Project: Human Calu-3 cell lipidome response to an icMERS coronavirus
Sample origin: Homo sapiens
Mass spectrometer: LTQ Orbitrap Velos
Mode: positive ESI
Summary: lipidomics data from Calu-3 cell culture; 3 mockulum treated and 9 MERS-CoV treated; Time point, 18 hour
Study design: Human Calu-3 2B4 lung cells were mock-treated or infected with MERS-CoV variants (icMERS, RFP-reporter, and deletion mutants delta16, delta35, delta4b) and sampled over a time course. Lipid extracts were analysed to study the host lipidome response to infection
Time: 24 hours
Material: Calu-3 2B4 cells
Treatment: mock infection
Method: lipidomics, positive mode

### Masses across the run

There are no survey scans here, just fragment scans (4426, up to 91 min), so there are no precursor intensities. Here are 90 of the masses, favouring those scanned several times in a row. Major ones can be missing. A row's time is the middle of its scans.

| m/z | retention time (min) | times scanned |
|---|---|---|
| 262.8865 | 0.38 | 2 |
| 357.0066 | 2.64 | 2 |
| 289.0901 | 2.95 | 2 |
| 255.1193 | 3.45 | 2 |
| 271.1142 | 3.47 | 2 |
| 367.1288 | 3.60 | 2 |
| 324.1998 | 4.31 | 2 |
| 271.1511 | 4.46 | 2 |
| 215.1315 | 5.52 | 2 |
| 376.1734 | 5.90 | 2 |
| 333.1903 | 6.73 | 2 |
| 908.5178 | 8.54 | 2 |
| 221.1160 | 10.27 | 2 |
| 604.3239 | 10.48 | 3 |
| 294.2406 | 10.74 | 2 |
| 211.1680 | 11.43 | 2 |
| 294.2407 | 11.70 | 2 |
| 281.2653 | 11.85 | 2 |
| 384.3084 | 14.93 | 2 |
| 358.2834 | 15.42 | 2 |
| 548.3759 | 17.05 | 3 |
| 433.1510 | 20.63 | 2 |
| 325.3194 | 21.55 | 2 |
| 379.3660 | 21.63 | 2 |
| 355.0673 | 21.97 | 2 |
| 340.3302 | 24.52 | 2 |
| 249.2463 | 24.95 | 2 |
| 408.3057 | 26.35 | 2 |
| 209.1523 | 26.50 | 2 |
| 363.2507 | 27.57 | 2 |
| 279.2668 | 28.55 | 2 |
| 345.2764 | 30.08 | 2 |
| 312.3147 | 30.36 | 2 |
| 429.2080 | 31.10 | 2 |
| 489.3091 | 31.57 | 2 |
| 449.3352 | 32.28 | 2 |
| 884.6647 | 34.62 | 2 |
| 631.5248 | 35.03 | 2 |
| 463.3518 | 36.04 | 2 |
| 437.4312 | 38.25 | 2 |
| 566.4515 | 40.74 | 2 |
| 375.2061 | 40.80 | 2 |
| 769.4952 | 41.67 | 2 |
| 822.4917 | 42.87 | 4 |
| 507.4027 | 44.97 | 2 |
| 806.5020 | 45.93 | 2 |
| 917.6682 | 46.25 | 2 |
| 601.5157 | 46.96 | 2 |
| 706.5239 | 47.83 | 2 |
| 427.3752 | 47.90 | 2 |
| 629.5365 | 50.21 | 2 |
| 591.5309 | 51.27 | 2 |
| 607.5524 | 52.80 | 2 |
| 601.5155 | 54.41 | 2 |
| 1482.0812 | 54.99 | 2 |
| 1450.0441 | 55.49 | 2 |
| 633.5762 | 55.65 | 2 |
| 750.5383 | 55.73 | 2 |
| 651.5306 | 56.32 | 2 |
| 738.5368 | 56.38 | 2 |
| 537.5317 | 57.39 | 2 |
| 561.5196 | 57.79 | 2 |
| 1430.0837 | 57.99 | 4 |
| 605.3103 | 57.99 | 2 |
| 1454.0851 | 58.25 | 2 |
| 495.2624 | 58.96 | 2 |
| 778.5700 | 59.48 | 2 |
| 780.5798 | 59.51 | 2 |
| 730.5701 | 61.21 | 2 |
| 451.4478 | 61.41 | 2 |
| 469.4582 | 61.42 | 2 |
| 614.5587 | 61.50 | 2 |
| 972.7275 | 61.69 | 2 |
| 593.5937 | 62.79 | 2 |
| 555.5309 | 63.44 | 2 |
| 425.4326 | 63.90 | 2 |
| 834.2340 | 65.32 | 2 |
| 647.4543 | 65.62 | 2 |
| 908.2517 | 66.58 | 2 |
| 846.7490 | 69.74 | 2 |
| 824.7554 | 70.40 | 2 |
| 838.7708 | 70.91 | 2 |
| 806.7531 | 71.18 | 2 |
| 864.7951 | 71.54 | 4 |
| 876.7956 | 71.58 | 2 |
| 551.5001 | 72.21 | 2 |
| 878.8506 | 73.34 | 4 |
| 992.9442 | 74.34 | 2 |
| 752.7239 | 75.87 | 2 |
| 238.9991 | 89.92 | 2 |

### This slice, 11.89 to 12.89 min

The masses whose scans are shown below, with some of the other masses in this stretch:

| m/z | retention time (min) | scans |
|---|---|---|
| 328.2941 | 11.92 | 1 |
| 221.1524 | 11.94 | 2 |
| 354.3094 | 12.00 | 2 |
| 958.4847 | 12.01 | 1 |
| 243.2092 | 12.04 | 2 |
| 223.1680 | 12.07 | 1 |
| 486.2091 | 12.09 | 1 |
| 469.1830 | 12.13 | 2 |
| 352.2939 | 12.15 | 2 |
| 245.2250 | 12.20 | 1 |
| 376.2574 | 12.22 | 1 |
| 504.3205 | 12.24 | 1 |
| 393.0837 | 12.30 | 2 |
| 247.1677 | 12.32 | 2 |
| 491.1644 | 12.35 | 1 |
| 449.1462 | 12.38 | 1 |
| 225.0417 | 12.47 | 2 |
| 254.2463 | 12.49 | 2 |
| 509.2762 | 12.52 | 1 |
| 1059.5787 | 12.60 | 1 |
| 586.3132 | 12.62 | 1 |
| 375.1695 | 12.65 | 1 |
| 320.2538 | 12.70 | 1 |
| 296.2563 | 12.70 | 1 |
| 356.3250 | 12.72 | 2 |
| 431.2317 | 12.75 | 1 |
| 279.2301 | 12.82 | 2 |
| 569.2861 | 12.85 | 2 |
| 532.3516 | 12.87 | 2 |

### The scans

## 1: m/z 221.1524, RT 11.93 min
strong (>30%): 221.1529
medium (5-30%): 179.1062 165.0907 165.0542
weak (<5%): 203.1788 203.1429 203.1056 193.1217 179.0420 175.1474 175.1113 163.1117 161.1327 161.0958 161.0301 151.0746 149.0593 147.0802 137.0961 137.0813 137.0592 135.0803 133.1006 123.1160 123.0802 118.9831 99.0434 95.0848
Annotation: Assigned ions: 203.1429 C14H19O+, 179.1062 C11H15O2+, 175.1474 C13H19+, 165.0907 C10H13O2+, 149.0593 C9H9O2+, 99.0434 C5H7O2+. Likely formula C14H20O2 ([M+H]+, ion C14H21O2+). (p = 0.74)

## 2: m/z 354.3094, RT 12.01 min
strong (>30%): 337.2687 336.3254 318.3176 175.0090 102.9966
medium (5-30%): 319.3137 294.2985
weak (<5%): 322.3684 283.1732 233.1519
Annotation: Reads as siloxane background ion. A better scan would help confirm this. (p = 0.93)

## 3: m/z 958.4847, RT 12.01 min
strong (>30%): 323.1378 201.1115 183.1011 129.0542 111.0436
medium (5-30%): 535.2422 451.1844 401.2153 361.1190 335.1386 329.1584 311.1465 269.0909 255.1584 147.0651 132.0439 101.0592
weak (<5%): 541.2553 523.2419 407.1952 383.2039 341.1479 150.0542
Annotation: Small ions: 129.0542 C6H9O3+, 111.0436 C6H7O2+, 101.0592 C5H9O2+.

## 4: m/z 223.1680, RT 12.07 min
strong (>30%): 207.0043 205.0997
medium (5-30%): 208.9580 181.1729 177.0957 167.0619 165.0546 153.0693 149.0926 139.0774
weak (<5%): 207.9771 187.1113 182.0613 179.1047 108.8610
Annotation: Reads as siloxane background ion. A better scan would help confirm this. (p = 0.93)

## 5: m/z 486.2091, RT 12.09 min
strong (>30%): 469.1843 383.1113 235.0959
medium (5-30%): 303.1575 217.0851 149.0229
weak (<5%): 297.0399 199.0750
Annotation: Likely formula C26H28O8 ([M+NH4]+, ion C26H32NO8+). (p = 0.79).
Possible structures for C26H28O8 [M+NH4]+ (probability): 0.23 CC1(C)COC(=O)c2ccc(cc2)C(=O)OCC(C)(C)COC(=O)c2ccc(cc2)C(=O)OC1; 0.20 CC1(C)COC(=O)c2cccc(c2)C(=O)OCC(C)(C)COC(=O)c2cccc(c2)C(=O)OC1; 0.17 CC1(C)COC(=O)c2ccccc2C(=O)OCC(C)(C)COC(=O)c2ccccc2C(=O)OC1; 0.04 O=C1OCCCCCOC(=O)c2ccc(cc2)C(=O)OCCCCCOC(=O)c2ccc1cc2; 0.36 other

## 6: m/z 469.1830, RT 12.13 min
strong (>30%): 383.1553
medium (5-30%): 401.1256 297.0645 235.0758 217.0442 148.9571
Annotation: Appears at about the same time as scan 5, and the two masses fit one molecule, C26H28O8, as [M+NH4]+ there and [M+H]+ here. That would make the ion C26H29O8+.

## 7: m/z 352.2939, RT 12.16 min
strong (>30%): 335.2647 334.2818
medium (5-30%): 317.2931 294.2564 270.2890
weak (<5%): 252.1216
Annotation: Best ion formula, uncertain: C20H38N3O2+.

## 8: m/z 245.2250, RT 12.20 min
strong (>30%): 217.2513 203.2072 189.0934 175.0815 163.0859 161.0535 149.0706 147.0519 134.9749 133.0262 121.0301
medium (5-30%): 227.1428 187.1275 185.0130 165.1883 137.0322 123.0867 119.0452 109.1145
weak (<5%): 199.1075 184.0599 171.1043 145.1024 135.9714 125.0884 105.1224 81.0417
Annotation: The ion is C18H29+. A better scan would help confirm this. Much of the strong signal is not assigned to this ion.

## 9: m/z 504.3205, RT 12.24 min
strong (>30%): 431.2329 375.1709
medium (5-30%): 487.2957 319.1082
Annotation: Assigned ions: 487.2957 C29H44O4P+, 431.2329 C25H36O4P+, 375.1709 C21H28O4P+, 319.1082 C17H20O4P+. Best ion formula, uncertain: C29H47NO4P+. (p = 0.59).
Possible structures for C29H43O4P [M+NH4]+ (probability): 0.47 CC(C)(C)c1cc2c(c(C(C)(C)C)c1)OP(=O)(O)Oc1c(cc(C(C)(C)C)cc1C(C)(C)C)C2; 0.53 other

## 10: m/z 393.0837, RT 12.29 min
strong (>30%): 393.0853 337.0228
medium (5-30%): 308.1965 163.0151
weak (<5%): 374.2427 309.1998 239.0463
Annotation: Candidate ion formulas, none certain: C15H23O8P2+ 0.21. Losses from the precursor: C4H8 to 337.0228.

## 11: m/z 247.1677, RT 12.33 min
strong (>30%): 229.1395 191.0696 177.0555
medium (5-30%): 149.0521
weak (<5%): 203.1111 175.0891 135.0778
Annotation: The ion is C16H23O2+. A better scan would help confirm this. Much of the strong signal is not assigned to this ion.

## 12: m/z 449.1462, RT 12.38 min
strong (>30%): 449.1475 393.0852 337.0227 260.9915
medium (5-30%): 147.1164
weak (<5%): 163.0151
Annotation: Candidate ion formulas, none certain: C19H31O8P2+ 0.35; C24H27NaO5P+ 0.15. Losses from the precursor: C4H8 to 393.0852. Small ions: 147.1164 C11H15+.

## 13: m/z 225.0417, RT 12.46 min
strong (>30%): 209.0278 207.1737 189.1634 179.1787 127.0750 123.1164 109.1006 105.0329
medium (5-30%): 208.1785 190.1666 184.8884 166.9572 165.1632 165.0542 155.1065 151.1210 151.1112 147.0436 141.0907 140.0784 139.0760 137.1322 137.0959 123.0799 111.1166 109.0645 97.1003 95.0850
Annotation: Small ions: 127.0750 C7H11O2+, 109.0645 C7H9O+.

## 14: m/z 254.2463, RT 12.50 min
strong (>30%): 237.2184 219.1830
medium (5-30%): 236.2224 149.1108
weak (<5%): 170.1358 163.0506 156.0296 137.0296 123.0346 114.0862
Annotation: Best ion formula, uncertain: C16H32NO+.

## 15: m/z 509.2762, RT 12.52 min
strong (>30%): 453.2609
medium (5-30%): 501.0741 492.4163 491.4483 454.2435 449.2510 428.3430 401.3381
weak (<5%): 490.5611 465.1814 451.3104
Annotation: The ion is C29H43NaO4P+. This ion alone may not settle the call.

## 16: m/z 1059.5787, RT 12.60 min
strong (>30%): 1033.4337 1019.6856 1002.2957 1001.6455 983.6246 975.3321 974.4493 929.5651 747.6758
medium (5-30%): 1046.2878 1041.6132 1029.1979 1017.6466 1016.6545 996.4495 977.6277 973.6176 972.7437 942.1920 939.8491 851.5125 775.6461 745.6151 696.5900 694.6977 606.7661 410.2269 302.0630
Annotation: Best ion formula, uncertain: C52H87N2O20+. This ion alone may not settle the call. Much of the strong signal is not assigned to this ion.

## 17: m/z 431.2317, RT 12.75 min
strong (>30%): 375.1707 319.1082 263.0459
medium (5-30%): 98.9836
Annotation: Candidate ion formulas, none certain: C25H36O4P+ 0.35. Losses from the precursor: C4H8 to 375.1707.

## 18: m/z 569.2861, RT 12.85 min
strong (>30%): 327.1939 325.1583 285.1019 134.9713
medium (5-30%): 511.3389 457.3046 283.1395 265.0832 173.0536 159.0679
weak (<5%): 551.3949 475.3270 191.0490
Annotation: Best ion formula, uncertain: C36H41O6+. A better scan would help confirm this. Much of the strong signal is not assigned to this ion.

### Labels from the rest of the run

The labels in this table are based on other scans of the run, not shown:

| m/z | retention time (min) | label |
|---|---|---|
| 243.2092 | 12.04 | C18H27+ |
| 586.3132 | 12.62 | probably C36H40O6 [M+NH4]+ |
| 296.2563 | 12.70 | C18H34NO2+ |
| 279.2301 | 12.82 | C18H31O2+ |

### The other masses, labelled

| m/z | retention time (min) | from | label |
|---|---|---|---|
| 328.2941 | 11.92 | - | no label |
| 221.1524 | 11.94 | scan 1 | probably C14H20O2 [M+H]+ |
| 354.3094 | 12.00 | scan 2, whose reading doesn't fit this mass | no label |
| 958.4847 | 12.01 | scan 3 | no label |
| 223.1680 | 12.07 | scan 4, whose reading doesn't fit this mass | no label |
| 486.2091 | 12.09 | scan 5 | probably C26H28O8 [M+NH4]+ |
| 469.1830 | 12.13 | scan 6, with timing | probably [M+H]+ of the molecule that gives 486.2091 (C26H28O8) |
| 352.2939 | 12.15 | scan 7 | tentatively C20H38N3O2+ |
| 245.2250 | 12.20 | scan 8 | probably C18H29+ (the spectrum may be mixed) |
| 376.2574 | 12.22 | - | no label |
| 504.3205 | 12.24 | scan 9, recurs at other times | tentatively C29H47NO4P+ (perhaps background, or a peak's tail) |
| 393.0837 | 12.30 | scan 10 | no label |
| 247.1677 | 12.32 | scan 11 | probably C16H23O2+ (the spectrum may be mixed) |
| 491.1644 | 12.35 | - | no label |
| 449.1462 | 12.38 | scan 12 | no label |
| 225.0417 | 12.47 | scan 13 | no label |
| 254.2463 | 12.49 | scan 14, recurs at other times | tentatively C16H32NO+ (perhaps background, or a peak's tail) |
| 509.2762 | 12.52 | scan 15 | probably C29H43NaO4P+ |
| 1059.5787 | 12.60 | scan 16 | tentatively C52H87N2O20+ (the spectrum may be mixed) |
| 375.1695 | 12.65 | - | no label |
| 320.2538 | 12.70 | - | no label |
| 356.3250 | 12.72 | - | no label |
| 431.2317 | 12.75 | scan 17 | no label |
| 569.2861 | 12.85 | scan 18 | tentatively C36H41O6+ (the spectrum may be mixed) |
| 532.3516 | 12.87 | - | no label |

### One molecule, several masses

- At 12.09 min, 2 masses probably come from one molecule, C26H28O8: 486.2091 [M+NH4]+ and 469.1830 [M+H]+.